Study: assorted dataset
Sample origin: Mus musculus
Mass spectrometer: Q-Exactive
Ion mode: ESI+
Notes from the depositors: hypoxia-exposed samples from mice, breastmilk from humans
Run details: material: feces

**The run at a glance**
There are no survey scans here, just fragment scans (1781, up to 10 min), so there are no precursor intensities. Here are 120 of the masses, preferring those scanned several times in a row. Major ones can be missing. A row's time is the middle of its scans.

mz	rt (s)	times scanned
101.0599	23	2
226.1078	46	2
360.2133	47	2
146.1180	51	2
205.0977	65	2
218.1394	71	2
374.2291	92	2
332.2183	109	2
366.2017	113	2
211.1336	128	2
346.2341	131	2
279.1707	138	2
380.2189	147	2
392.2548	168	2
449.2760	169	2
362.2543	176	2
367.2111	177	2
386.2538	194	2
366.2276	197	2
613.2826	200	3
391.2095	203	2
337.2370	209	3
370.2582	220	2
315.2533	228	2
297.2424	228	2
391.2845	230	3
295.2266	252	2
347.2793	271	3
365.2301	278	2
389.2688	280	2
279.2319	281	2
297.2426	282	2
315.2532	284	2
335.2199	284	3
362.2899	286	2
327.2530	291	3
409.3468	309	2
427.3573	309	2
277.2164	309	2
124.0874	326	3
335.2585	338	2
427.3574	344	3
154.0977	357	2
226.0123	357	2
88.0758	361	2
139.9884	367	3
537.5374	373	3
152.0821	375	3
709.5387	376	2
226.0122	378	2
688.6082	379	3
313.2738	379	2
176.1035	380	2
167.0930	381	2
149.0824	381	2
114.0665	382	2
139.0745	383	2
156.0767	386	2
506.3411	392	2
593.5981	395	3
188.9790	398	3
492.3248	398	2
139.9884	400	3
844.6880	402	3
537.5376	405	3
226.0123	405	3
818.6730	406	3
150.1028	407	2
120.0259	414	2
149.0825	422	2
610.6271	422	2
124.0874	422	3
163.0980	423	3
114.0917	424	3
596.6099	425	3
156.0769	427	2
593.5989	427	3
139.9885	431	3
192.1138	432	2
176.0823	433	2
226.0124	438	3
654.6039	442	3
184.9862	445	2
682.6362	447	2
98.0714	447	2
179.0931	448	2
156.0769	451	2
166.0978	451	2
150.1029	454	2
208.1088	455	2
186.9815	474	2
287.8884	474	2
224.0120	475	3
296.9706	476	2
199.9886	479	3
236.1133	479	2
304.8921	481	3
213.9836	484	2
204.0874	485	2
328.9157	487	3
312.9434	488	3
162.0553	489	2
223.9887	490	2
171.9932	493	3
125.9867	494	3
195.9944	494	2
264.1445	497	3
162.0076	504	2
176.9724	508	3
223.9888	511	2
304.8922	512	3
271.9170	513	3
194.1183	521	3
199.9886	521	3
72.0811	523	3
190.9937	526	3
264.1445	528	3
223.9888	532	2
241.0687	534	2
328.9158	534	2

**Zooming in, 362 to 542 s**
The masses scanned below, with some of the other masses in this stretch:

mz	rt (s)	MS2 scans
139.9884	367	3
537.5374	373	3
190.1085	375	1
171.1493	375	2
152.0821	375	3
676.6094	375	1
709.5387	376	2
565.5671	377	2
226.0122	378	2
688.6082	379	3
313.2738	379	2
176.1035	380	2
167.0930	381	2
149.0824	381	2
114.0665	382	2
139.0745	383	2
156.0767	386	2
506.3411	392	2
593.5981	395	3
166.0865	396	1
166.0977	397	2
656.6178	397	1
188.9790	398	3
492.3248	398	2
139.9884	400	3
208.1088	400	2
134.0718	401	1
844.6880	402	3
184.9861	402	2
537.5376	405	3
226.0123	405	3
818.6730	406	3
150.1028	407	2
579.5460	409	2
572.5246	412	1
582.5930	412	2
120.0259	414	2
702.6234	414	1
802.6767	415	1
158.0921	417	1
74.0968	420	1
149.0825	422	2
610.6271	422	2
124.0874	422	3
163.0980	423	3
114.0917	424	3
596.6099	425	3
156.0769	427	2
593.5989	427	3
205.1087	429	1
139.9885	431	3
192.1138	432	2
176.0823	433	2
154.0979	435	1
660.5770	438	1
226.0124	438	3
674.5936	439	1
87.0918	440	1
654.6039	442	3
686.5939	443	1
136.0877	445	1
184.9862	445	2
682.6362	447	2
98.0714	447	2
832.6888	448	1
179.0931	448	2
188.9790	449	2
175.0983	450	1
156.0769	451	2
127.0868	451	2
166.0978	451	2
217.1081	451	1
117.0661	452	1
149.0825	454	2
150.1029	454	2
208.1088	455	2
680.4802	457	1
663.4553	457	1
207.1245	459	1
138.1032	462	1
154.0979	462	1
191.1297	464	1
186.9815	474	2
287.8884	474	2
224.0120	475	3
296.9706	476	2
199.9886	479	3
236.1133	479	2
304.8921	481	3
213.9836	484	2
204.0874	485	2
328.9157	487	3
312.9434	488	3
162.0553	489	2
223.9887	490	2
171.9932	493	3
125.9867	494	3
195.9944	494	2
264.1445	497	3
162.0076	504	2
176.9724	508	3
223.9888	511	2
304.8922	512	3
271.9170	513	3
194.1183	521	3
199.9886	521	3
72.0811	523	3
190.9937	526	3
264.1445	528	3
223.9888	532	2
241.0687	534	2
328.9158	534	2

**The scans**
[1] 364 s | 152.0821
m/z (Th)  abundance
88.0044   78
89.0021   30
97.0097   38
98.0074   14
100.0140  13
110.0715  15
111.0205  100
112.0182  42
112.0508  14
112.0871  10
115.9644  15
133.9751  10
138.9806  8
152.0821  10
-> Best ion formula, uncertain: C7H10N3O+. A better scan would help confirm this. Much of the strong signal is not assigned to this ion.

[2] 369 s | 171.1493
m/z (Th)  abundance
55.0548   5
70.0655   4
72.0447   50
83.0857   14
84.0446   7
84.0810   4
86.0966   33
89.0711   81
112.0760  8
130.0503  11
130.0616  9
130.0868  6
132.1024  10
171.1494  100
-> Likely formula C9H18N2O ([M+H]+, ion C9H19N2O+). (p = 0.90).
Possible structures for C9H18N2O [M+H]+ (probability):
- 3-Cyclohexyl-1,1-dimethylurea, CN(C)C(=O)NC1CCCCC1 (45%)
- not listed (55%)
Peak assignments:
- m/z 171.1494 precursor
- m/z 112.0760 C6H10NO+ loss of C3H9N
- m/z 89.0711 C3H9N2O+ loss of C6H10
- m/z 86.0966 C5H12N+ loss of C4H7NO
- m/z 84.0810 C5H10N+ loss of C4H9NO
- m/z 84.0446 C4H6NO+ loss of C5H13N
- m/z 83.0857 C6H11+ loss of C3H8N2O
- m/z 72.0447 C3H6NO+ loss of C6H13N
- m/z 70.0655 C4H8N+ loss of C5H11NO
- m/z 55.0548 C4H7+ loss of C5H12N2O

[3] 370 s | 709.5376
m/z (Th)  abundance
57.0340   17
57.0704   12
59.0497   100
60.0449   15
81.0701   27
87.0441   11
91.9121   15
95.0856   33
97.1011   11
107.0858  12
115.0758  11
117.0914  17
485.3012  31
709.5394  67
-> Likely formula C40H78O7 ([M+K]+, ion C40H78KO7+). Another ion of the same compound would help confirm this. (p = 0.80).
Peak assignments:
- m/z 709.5394 precursor
- m/z 117.0914 C6H13O2+
- m/z 115.0758 C6H11O2+
- m/z 107.0858 C8H11+
- m/z 97.1011 C7H13+
- m/z 95.0856 C7H11+
- m/z 87.0441 C4H7O2+
- m/z 81.0701 C6H9+
- m/z 59.0497 C3H7O+
- m/z 57.0704 C4H9+
- m/z 57.0340 C3H5O+

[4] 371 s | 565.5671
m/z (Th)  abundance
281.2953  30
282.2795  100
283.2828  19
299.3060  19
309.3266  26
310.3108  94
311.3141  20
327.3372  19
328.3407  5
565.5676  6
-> Likely N-[2-(hexadecanoylamino)ethyl]octadecanamide, CCCCCCCCCCCCCCCCCC(=O)NCCNC(=O)CCCCCCCCCCCCCCC or a close isomer (C36H72N2O2, [M+H]+). (p = 0.73). Likely class: Fatty Acyls.
Peak assignments:
- m/z 565.5676 precursor
- m/z 327.3372 C20H43N2O+
- m/z 310.3108 C20H40NO+
- m/z 309.3266 C20H41N2+
- m/z 299.3060 C18H39N2O+
- m/z 282.2795 C18H36NO+
- m/z 281.2953 C18H37N2+

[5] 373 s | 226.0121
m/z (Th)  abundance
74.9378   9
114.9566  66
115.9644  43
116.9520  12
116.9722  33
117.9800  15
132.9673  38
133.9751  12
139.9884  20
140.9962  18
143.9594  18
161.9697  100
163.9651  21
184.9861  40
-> Likely inorganic or metal-containing ion. (p = 0.80)

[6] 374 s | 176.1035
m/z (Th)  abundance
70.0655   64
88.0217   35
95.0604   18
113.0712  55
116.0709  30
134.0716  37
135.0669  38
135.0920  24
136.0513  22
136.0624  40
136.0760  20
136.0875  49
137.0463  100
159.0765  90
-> Ion formula C6H14N3O3+; adduct and structure open.

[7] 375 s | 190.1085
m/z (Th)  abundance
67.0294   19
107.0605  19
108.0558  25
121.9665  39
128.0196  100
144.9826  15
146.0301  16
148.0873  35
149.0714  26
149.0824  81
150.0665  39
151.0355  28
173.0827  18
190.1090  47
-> Best ion formula, uncertain: C9H12N5+.

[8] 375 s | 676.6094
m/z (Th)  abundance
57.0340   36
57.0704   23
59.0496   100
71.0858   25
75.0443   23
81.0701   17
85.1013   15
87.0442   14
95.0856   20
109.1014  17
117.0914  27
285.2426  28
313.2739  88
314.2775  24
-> Ranked ion formulas (unconfirmed): C39H82NO7+ 0.66. Under C39H82NO7+: peaks explained: 313.2739 C19H37O3+, 285.2426 C17H33O3+, 117.0914 C6H13O2+, 109.1014 C8H13+, 95.0856 C7H11+, 87.0442 C4H7O2+, 85.1013 C6H13+, 81.0701 C6H9+, 75.0443 C3H7O2+, 71.0858 C5H11+, 59.0496 C3H7O+, 57.0704 C4H9+, 57.0340 C3H5O+. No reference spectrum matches.

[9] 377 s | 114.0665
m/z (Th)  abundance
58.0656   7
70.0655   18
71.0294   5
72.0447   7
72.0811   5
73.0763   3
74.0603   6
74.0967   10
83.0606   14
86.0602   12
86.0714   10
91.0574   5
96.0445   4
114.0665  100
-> Ion formula C4H8N3O+; adduct and structure open. May be an in-source fragment.

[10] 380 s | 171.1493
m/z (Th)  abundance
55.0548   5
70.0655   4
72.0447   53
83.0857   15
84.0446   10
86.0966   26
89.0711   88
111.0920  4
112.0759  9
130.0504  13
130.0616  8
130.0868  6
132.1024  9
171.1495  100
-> Likely formula C9H18N2O ([M+H]+, ion C9H19N2O+). (p = 0.90).
Possible structures for C9H18N2O [M+H]+ (probability):
- 3-Cyclohexyl-1,1-dimethylurea, CN(C)C(=O)NC1CCCCC1 (45%)
- not listed (55%)
Peak assignments:
- m/z 171.1495 precursor
- m/z 112.0759 C6H10NO+ loss of C3H9N
- m/z 111.0920 C6H11N2+ loss of C3H8O
- m/z 89.0711 C3H9N2O+ loss of C6H10
- m/z 86.0966 C5H12N+ loss of C4H7NO
- m/z 84.0446 C4H6NO+ loss of C5H13N
- m/z 83.0857 C6H11+ loss of C3H8N2O
- m/z 72.0447 C3H6NO+ loss of C6H13N
- m/z 70.0655 C4H8N+ loss of C5H11NO
- m/z 55.0548 C4H7+ loss of C5H12N2O

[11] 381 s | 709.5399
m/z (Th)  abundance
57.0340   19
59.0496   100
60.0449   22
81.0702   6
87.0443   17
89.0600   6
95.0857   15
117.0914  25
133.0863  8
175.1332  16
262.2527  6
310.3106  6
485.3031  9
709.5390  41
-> Best ion formula, uncertain: C40H78KO7+. Another ion of the same compound would help confirm this. (p = 0.71).
Peak assignments:
- m/z 709.5390 precursor
- m/z 175.1332 C9H19O3+
- m/z 117.0914 C6H13O2+
- m/z 95.0857 C7H11+
- m/z 87.0443 C4H7O2+
- m/z 81.0702 C6H9+
- m/z 59.0496 C3H7O+
- m/z 57.0340 C3H5O+

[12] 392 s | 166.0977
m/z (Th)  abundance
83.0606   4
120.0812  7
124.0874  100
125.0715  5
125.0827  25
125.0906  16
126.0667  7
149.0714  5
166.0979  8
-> Ion formula C8H12N3O+; adduct and structure open. (p = 0.99).
Peak assignments:
- m/z 166.0979 precursor
- m/z 149.0714 C8H9N2O+ loss of NH3
- m/z 126.0667 C5H8N3O+ loss of C3H4
- m/z 125.0715 C6H9N2O+ loss of C2H3N
- m/z 124.0874 C6H10N3+ loss of C2H2O
- m/z 83.0606 C4H7N2+ loss of C4H5NO

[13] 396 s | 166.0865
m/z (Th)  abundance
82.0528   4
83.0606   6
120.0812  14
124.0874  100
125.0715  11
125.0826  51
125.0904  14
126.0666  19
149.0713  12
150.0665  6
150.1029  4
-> Best ion formula, uncertain: C9H12NO2+.

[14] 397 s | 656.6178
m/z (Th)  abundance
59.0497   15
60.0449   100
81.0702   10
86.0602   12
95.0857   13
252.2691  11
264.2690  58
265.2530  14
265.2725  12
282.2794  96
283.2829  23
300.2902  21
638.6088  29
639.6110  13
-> Ion formula C40H82NO5+; adduct and structure open. (p = 1.00). Likely class: Sphingolipids.
Peak assignments:
- m/z 638.6088 C40H80NO4+ loss of H2O
- m/z 300.2902 C18H38NO2+
- m/z 282.2794 C18H36NO+
- m/z 265.2530 C18H33O+
- m/z 264.2690 C18H34N+
- m/z 252.2691 C17H34N+
- m/z 95.0857 C7H11+
- m/z 86.0602 C4H8NO+
- m/z 81.0702 C6H9+
- m/z 60.0449 C2H6NO+
- m/z 59.0497 C3H7O+

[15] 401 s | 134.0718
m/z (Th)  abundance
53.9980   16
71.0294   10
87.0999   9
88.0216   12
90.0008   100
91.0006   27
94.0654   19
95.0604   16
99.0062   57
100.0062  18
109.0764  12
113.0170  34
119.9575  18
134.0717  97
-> Best ion formula, uncertain: C7H8N3+. Another ion of the same compound would help confirm this. Much of the strong signal is not assigned to this ion.

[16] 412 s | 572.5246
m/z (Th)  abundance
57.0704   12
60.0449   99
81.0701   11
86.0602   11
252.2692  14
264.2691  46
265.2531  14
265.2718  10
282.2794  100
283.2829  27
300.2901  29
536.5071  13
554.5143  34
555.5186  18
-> Ion formula C34H70NO5+; adduct and structure open. (p = 1.00). Likely class: Sphingolipids.
Peak assignments:
- m/z 554.5143 C34H68NO4+ loss of H2O
- m/z 300.2901 C18H38NO2+
- m/z 282.2794 C18H36NO+
- m/z 265.2531 C18H33O+
- m/z 264.2691 C18H34N+
- m/z 252.2692 C17H34N+
- m/z 86.0602 C4H8NO+
- m/z 81.0701 C6H9+
- m/z 60.0449 C2H6NO+
- m/z 57.0704 C4H9+

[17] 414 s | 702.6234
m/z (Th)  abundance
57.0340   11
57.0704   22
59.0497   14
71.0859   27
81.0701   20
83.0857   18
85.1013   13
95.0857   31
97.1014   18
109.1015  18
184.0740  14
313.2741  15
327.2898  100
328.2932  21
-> Ranked ion formulas (unconfirmed): C41H84NO7+ 0.58. Under C41H84NO7+: assigned product ions: 327.2898 C20H39O3+, 313.2741 C19H37O3+, 109.1015 C8H13+, 97.1014 C7H13+, 95.0857 C7H11+, 85.1013 C6H13+, 83.0857 C6H11+, 81.0701 C6H9+, 71.0859 C5H11+, 59.0497 C3H7O+, 57.0704 C4H9+, 57.0340 C3H5O+. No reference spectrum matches.

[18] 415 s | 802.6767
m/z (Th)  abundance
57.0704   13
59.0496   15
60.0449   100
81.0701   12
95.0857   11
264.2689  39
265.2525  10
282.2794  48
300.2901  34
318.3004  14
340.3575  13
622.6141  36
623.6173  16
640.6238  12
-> Likely formula C46H91NO9 ([M+H]+, ion C46H92NO9+). (p = 0.96). Likely class: Fatty Acyls.
Peak assignments:
- m/z 640.6238 C40H82NO4+ loss of C6H10O5
- m/z 622.6141 C40H80NO3+ loss of C6H12O6
- m/z 340.3575 C22H46NO+
- m/z 318.3004 C18H40NO3+
- m/z 300.2901 C18H38NO2+
- m/z 282.2794 C18H36NO+
- m/z 265.2525 C18H33O+
- m/z 264.2689 C18H34N+
- m/z 95.0857 C7H11+
- m/z 81.0701 C6H9+
- m/z 60.0449 C2H6NO+
- m/z 59.0496 C3H7O+
- m/z 57.0704 C4H9+

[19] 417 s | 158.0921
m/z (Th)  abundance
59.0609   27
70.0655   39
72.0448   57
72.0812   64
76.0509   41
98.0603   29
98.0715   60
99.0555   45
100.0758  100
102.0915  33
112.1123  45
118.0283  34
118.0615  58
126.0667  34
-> Losses from the precursor: CH4O to 126.0667, C2H4O2 to 98.0715. Ranked ion formulas (unconfirmed): C6H12N3O2+ 0.73. The first would be C6H11N3O2 as [M+H]+. Under C6H12N3O2+: fragments: 126.0667 C5H8N3O+, 118.0615 C3H8N3O2+, 102.0915 C5H12NO+, 100.0758 C5H10NO+, 99.0555 C4H7N2O+, 98.0715 C4H8N3+, 98.0603 C5H8NO+, 72.0812 C4H10N+, 72.0448 C3H6NO+, 70.0655 C4H8N+, 59.0609 C2H7N2+. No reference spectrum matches.

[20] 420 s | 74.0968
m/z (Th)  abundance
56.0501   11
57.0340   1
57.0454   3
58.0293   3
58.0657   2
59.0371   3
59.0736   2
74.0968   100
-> Likely formula C4H11N ([M+H]+, ion C4H12N+).

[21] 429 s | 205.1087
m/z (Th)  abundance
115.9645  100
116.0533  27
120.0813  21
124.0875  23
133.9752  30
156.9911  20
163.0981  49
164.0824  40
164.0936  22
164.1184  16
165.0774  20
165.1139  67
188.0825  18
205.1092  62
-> Losses from the precursor: NH3 to 188.0825, C2H2O to 163.0981. Low-mass fragments fit 165.1139 C8H13N4+, 164.0936 C7H10N5+, 163.0981 C8H11N4+, 124.0875 C6H10N3+, 120.0813 C8H10N+. Commonly read as 120.0813 (phenylalanine immonium), though other structures fit. Formula: undetermined. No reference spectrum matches.

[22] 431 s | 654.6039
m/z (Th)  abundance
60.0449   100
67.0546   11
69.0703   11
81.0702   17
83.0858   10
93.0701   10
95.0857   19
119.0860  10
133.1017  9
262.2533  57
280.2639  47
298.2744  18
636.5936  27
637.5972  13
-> Likely formula C40H79NO5 ([M+H]+, ion C40H80NO5+). (p = 0.97). Likely class: Sphingolipids.
Peak assignments:
- m/z 636.5936 C40H78NO4+ loss of H2O
- m/z 298.2744 C18H36NO2+
- m/z 280.2639 C18H34NO+
- m/z 262.2533 C18H32N+
- m/z 133.1017 C10H13+
- m/z 119.0860 C9H11+
- m/z 95.0857 C7H11+
- m/z 93.0701 C7H9+
- m/z 83.0858 C6H11+
- m/z 81.0702 C6H9+
- m/z 69.0703 C5H9+
- m/z 67.0546 C5H7+
- m/z 60.0449 C2H6NO+

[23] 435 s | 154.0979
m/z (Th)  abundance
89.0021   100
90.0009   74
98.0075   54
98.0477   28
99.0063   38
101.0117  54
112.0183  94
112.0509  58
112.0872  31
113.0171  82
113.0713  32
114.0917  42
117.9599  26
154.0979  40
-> Ion formula C7H12N3O+; adduct and structure open. Much of the strong signal is not assigned to this ion.

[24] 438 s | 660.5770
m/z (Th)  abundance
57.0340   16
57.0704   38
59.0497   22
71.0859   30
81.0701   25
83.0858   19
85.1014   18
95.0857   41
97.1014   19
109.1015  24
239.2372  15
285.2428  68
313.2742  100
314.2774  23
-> Likely formula C38H74O7 ([M+NH4]+, ion C38H78NO7+). (p = 0.94). Likely class: Glycerolipids.
Peak assignments:
- m/z 313.2742 C19H37O3+
- m/z 285.2428 C17H33O3+
- m/z 239.2372 C16H31O+
- m/z 109.1015 C8H13+
- m/z 97.1014 C7H13+
- m/z 95.0857 C7H11+
- m/z 85.1014 C6H13+
- m/z 83.0858 C6H11+
- m/z 81.0701 C6H9+
- m/z 71.0859 C5H11+
- m/z 59.0497 C3H7O+
- m/z 57.0704 C4H9+
- m/z 57.0340 C3H5O+

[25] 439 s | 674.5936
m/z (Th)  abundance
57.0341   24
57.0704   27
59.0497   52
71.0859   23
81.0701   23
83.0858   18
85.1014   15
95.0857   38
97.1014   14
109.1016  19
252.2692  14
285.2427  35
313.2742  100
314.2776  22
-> Best ion formula, uncertain: C39H80NO7+. (p = 0.71).
Peak assignments:
- m/z 313.2742 C19H37O3+
- m/z 285.2427 C17H33O3+
- m/z 252.2692 C17H34N+
- m/z 109.1016 C8H13+
- m/z 97.1014 C7H13+
- m/z 95.0857 C7H11+
- m/z 85.1014 C6H13+
- m/z 83.0858 C6H11+
- m/z 81.0701 C6H9+
- m/z 71.0859 C5H11+
- m/z 59.0497 C3H7O+
- m/z 57.0704 C4H9+
- m/z 57.0341 C3H5O+

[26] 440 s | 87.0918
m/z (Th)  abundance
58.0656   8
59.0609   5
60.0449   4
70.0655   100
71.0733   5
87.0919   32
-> Ion formula C4H11N2+; adduct and structure open. (p = 1.00).
Peak assignments:
- m/z 87.0919 precursor
- m/z 70.0655 C4H8N+ loss of NH3
- m/z 59.0609 C2H7N2+ loss of C2H4
- m/z 58.0656 C3H8N+ loss of CH3N

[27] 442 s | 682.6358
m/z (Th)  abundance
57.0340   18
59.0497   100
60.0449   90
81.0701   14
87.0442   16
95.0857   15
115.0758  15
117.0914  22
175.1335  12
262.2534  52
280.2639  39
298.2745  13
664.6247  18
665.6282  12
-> Ion formula C42H84NO5+; adduct and structure open. (p = 0.99).
Peak assignments:
- m/z 664.6247 C42H82NO4+ loss of H2O
- m/z 298.2745 C18H36NO2+
- m/z 280.2639 C18H34NO+
- m/z 262.2534 C18H32N+
- m/z 175.1335 C9H19O3+
- m/z 117.0914 C6H13O2+
- m/z 115.0758 C6H11O2+
- m/z 95.0857 C7H11+
- m/z 87.0442 C4H7O2+
- m/z 81.0701 C6H9+
- m/z 60.0449 C2H6NO+
- m/z 59.0497 C3H7O+
- m/z 57.0340 C3H5O+

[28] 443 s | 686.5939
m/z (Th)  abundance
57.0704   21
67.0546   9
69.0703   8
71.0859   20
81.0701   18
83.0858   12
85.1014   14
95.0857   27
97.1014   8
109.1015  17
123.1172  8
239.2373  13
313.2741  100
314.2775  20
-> Best ion formula, uncertain: C40H80NO7+. (p = 0.85).
Peak assignments:
- m/z 313.2741 C19H37O3+
- m/z 239.2373 C16H31O+
- m/z 123.1172 C9H15+
- m/z 109.1015 C8H13+
- m/z 97.1014 C7H13+
- m/z 95.0857 C7H11+
- m/z 85.1014 C6H13+
- m/z 83.0858 C6H11+
- m/z 81.0701 C6H9+
- m/z 71.0859 C5H11+
- m/z 69.0703 C5H9+
- m/z 67.0546 C5H7+
- m/z 57.0704 C4H9+

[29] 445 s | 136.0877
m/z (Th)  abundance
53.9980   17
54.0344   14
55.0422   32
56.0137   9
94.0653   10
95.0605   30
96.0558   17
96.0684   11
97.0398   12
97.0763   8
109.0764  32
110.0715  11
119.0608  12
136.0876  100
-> Ion formula C7H10N3+; adduct and structure open. (p = 0.94).
Peak assignments:
- m/z 136.0876 precursor
- m/z 119.0608 C7H7N2+ loss of NH3
- m/z 110.0715 C5H8N3+ loss of C2H2
- m/z 109.0764 C6H9N2+ loss of HCN
- m/z 97.0763 C5H9N2+ loss of C2HN
- m/z 96.0558 C4H6N3+ loss of C3H4
- m/z 95.0605 C5H7N2+ loss of C2H3N
- m/z 94.0653 C6H8N+ loss of CH2N2
- m/z 54.0344 C3H4N+ loss of C4H6N2

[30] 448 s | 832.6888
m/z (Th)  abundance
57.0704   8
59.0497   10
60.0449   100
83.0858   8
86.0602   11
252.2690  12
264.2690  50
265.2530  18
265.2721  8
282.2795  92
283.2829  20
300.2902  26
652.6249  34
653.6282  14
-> Likely formula C47H93NO10 ([M+H]+, ion C47H94NO10+). (p = 0.98). Likely class: Sphingolipids.
Peak assignments:
- m/z 652.6249 C41H82NO4+ loss of C6H12O6
- m/z 300.2902 C18H38NO2+
- m/z 282.2795 C18H36NO+
- m/z 265.2530 C18H33O+
- m/z 264.2690 C18H34N+
- m/z 252.2690 C17H34N+
- m/z 86.0602 C4H8NO+
- m/z 83.0858 C6H11+
- m/z 60.0449 C2H6NO+
- m/z 59.0497 C3H7O+
- m/z 57.0704 C4H9+

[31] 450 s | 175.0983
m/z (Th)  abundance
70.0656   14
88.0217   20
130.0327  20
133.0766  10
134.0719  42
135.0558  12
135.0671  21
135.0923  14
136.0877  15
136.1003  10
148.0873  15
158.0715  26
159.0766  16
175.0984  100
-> Ion formula C9H11N4+; adduct and structure open. (p = 0.91).
Peak assignments:
- m/z 175.0984 precursor
- m/z 158.0715 C9H8N3+ loss of NH3
- m/z 148.0873 C8H10N3+ loss of HCN
- m/z 136.0877 C7H10N3+ loss of C2HN
- m/z 135.0923 C8H11N2+ loss of CN2
- m/z 135.0671 C6H7N4+ loss of C3H4
- m/z 134.0719 C7H8N3+ loss of C2H3N
- m/z 133.0766 C8H9N2+ loss of CH2N2
- m/z 70.0656 C4H8N+ loss of C5H3N3

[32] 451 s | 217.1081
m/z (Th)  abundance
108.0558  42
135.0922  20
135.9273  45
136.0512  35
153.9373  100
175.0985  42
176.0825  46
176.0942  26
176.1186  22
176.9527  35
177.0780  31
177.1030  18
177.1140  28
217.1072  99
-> Losses from the precursor: C2H2O to 175.0985. Low-mass fragments fit 135.0922 C8H11N2+, 108.0558 C5H6N3+. Formula: undetermined. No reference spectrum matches.

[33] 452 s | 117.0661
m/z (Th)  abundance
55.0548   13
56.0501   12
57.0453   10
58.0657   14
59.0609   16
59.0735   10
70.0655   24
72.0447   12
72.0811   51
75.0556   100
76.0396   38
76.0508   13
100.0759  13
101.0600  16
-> Ion formula C4H9N2O2+; adduct and structure open. (p = 1.00).
Peak assignments:
- m/z 76.0396 C2H6NO2+ loss of C2H3N
- m/z 75.0556 C2H7N2O+ loss of C2H2O
- m/z 72.0447 C3H6NO+ loss of CH3NO
- m/z 59.0609 C2H7N2+ loss of C2H2O2
- m/z 58.0657 C3H8N+ loss of CHNO2
- m/z 57.0453 C2H5N2+ loss of C2H4O2
- m/z 56.0501 C3H6N+ loss of CH3NO2

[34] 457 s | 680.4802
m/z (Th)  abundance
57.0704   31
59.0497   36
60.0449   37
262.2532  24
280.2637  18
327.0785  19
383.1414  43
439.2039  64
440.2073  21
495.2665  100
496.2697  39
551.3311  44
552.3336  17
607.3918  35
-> Ion formula C42H67NO4P+; adduct and structure open. (p = 0.94). Likely class: Organic phosphoric acids and derivatives.
Peak assignments:
- m/z 607.3918 C38H56O4P+ loss of C4H11N
- m/z 551.3311 C34H48O4P+ loss of C8H19N
- m/z 495.2665 C30H40O4P+ loss of C12H27N
- m/z 439.2039 C26H32O4P+
- m/z 383.1414 C22H24O4P+
- m/z 327.0785 C18H16O4P+
- m/z 280.2637 C18H34NO+
- m/z 262.2532 C18H32N+
- m/z 59.0497 C3H7O+
- m/z 57.0704 C4H9+

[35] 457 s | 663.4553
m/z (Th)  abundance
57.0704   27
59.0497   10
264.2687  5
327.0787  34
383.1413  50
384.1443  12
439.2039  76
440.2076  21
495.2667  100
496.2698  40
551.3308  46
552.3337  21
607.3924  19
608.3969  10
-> Formula C42H63O4P, ion [M+H]+. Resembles Tris(2,4-di-tert-butylphenyl)phosphate (CC(C)(C)c1ccc(OP(=O)(Oc2ccc(C(C)(C)C)cc2C(C)(C)C)Oc2ccc(C(C)(C)C)cc2C(C)(C)C)c(C(C)(C)C)c1) but not peak for peak; possibly an isomer.
Peak assignments:
- m/z 607.3924 C38H56O4P+ loss of C4H8
- m/z 551.3308 C34H48O4P+ loss of C8H16
- m/z 495.2667 C30H40O4P+ loss of C12H24
- m/z 439.2039 C26H32O4P+
- m/z 383.1413 C22H24O4P+
- m/z 327.0787 C18H16O4P+

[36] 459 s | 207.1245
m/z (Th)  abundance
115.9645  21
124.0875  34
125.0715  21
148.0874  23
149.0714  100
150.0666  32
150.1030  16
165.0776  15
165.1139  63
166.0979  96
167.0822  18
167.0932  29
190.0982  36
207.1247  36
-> Ion formula C10H15N4O+; adduct and structure open. (p = 0.99).
Peak assignments:
- m/z 207.1247 precursor
- m/z 190.0982 C10H12N3O+ loss of NH3
- m/z 167.0932 C7H11N4O+ loss of C3H4
- m/z 166.0979 C8H12N3O+ loss of C2H3N
- m/z 165.1139 C8H13N4+ loss of C2H2O
- m/z 165.0776 C7H9N4O+ loss of C3H6
- m/z 150.1030 C8H12N3+ loss of C2H3NO
- m/z 150.0666 C7H8N3O+ loss of C3H7N
- m/z 149.0714 C8H9N2O+ loss of C2H6N2
- m/z 148.0874 C8H10N3+ loss of C2H5NO
- m/z 125.0715 C6H9N2O+ loss of C4H6N2
- m/z 124.0875 C6H10N3+ loss of C4H5NO

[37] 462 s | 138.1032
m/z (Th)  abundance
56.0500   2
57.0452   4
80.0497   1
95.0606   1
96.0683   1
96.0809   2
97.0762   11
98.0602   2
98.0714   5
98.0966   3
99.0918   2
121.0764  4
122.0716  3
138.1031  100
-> Ion formula C7H12N3+; adduct and structure open. (p = 0.92).
Peak assignments:
- m/z 138.1031 precursor
- m/z 122.0716 C6H8N3+ loss of CH4
- m/z 121.0764 C7H9N2+ loss of NH3
- m/z 99.0918 C5H11N2+ loss of C2HN
- m/z 98.0966 C6H12N+ loss of CN2
- m/z 98.0714 C4H8N3+ loss of C3H4
- m/z 97.0762 C5H9N2+ loss of C2H3N
- m/z 96.0809 C6H10N+ loss of CH2N2
- m/z 95.0606 C5H7N2+ loss of C2H5N
- m/z 80.0497 C5H6N+ loss of C2H6N2
- m/z 57.0452 C2H5N2+ loss of C5H7N
- m/z 56.0500 C3H6N+ loss of C4H6N2

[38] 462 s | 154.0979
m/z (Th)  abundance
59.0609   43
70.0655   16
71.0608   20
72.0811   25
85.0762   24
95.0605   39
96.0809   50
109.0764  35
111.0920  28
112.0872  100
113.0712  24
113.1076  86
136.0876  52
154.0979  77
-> Likely formula C7H11N3O ([M+H]+, ion C7H12N3O+). (p = 0.85).
Possible structures for C7H11N3O [M+H]+ (probability):
- N-Acetylhistamine, CC(=O)NCCc1c[nH]cn1 (17%)
- not listed (83%)
Peak assignments:
- m/z 154.0979 precursor
- m/z 136.0876 C7H10N3+ loss of H2O
- m/z 113.0712 C5H9N2O+ loss of C2H3N
- m/z 112.0872 C5H10N3+ loss of C2H2O
- m/z 111.0920 C6H11N2+ loss of HNCO
- m/z 109.0764 C6H9N2+ loss of CH3NO
- m/z 96.0809 C6H10N+ loss of CH2N2O
- m/z 95.0605 C5H7N2+ loss of C2H5NO
- m/z 85.0762 C4H9N2+ loss of C3H3NO
- m/z 72.0811 C4H10N+ loss of C3H2N2O
- m/z 71.0608 C3H7N2+ loss of C4H5NO
- m/z 70.0655 C4H8N+ loss of C3H4N2O
- m/z 59.0609 C2H7N2+ loss of C5H5NO

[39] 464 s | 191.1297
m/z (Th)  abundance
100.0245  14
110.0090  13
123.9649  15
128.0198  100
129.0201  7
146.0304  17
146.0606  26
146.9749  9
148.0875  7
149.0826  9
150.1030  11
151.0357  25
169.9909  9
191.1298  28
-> Best ion formula, uncertain: C10H15N4+. This spectrum alone may not be enough to confirm it. Much of the strong signal is not assigned to this ion.

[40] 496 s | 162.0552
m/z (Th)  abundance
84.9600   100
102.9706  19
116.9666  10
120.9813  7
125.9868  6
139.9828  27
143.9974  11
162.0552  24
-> Likely metal adduct ion. (p = 0.53)

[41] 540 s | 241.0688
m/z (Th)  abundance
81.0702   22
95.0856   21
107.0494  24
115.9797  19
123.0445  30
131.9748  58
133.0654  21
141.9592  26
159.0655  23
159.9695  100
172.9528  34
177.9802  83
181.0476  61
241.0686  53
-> Ion formula C9H14NaO6+; adduct and structure open. Much of the strong signal is not assigned to this ion.

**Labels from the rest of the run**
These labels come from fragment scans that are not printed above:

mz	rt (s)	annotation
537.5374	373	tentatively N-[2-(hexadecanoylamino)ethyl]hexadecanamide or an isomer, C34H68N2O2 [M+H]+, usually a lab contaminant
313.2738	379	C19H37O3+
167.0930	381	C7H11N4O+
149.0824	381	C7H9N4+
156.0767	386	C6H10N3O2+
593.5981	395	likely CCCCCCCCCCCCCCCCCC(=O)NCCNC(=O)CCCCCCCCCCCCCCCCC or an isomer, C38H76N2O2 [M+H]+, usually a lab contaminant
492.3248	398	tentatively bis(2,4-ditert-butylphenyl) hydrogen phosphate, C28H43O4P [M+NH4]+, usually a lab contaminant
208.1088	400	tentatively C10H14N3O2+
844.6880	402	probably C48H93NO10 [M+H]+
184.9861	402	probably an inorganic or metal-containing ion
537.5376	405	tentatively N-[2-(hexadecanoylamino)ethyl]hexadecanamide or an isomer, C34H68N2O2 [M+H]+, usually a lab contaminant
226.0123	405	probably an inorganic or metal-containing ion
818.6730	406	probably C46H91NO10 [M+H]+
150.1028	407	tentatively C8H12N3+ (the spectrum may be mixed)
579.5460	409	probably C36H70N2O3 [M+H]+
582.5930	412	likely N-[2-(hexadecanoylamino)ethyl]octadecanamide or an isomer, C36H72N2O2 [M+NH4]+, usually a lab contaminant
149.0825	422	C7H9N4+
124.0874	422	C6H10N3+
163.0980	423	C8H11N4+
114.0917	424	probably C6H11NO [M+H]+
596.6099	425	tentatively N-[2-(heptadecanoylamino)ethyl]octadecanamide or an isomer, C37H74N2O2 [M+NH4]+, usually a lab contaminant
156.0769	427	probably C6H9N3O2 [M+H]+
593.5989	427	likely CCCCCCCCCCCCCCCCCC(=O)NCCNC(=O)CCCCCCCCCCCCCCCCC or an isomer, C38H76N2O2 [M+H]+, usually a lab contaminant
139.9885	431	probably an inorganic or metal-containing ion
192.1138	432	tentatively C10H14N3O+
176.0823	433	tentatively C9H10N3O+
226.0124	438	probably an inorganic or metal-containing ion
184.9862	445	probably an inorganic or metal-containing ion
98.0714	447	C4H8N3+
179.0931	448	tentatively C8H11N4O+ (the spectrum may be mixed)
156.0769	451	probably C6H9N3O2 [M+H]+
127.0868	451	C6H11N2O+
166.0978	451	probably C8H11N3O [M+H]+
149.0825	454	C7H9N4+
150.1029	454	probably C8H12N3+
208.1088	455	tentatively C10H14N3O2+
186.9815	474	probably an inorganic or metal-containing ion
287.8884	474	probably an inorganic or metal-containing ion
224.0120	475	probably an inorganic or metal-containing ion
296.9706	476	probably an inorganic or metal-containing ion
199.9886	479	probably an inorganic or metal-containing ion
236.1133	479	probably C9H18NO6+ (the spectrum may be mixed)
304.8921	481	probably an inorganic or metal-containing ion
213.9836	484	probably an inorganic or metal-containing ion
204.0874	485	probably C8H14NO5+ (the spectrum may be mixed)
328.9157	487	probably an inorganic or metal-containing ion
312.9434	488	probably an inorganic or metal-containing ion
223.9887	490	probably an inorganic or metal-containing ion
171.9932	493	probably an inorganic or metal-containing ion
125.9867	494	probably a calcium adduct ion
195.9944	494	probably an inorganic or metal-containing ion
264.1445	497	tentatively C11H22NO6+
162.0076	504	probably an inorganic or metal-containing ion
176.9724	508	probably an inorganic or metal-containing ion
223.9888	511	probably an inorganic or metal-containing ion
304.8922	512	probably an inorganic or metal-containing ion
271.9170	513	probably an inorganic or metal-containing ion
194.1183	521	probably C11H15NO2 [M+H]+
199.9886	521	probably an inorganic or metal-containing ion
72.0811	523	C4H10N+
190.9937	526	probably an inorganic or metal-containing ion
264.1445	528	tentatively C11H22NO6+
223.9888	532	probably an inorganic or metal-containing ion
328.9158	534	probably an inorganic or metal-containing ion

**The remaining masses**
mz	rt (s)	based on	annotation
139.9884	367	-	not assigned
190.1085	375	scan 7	tentatively C9H12N5+
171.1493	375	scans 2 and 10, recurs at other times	probably C9H18N2O [M+H]+ (perhaps background, or a peak's tail)
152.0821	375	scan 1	tentatively C7H10N3O+ (the spectrum may be mixed)
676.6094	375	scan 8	not assigned
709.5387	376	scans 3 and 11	probably C40H78O7 [M+K]+
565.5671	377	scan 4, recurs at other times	likely N-[2-(hexadecanoylamino)ethyl]octadecanamide or an isomer, C36H72N2O2 [M+H]+, usually a lab contaminant (perhaps background, or a peak's tail)
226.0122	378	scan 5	probably an inorganic or metal-containing ion
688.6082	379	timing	probably [M+NH4]+ of the molecule that gives 709.5387 (C40H78O7)
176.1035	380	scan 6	probably C6H14N3O3+
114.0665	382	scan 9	probably C4H8N3O+
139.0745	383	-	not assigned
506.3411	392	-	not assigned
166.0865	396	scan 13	tentatively C9H12NO2+
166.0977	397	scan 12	C8H12N3O+
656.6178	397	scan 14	C40H82NO5+
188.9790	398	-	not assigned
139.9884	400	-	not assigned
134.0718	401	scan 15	tentatively C7H8N3+ (the spectrum may be mixed)
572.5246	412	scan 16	C34H70NO5+
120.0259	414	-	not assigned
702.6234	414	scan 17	not assigned
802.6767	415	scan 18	probably C46H91NO9 [M+H]+
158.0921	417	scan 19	not assigned
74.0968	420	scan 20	probably C4H11N [M+H]+
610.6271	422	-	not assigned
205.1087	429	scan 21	not assigned
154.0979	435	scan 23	probably C7H12N3O+ (the spectrum may be mixed)
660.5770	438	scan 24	probably C38H74O7 [M+NH4]+
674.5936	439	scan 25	tentatively C39H80NO7+
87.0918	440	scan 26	C4H11N2+
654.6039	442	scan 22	probably C40H79NO5 [M+H]+
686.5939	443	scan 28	tentatively C40H80NO7+
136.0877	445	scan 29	C7H10N3+
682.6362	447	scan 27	C42H84NO5+
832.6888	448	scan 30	probably C47H93NO10 [M+H]+
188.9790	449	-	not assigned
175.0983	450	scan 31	C9H11N4+
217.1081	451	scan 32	not assigned
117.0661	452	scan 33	C4H9N2O2+
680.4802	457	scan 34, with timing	probably [M+NH4]+ of the molecule that gives 663.4553 (tentatively Tris(2,4-di-tert-butylphenyl)phosphate or an isomer), usually a lab contaminant
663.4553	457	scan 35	tentatively Tris(2,4-di-tert-butylphenyl)phosphate or an isomer, C42H63O4P [M+H]+, usually a lab contaminant
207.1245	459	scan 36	C10H15N4O+
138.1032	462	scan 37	C7H12N3+
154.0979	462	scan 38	probably C7H11N3O [M+H]+
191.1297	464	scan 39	tentatively C10H15N4+ (the spectrum may be mixed)
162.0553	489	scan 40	probably a metal adduct ion
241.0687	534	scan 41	probably C9H14NaO6+ (the spectrum may be mixed)

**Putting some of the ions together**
- At 376 s, 2 masses probably come from one molecule, C40H78O7: 709.5387 [M+K]+ and 688.6082 [M+NH4]+.
- At 457 s, 2 masses probably come from one molecule, tentatively Tris(2,4-di-tert-butylphenyl)phosphate or an isomer (C42H63O4P), usually a lab contaminant: 663.4553 [M+H]+ and 680.4802 [M+NH4]+.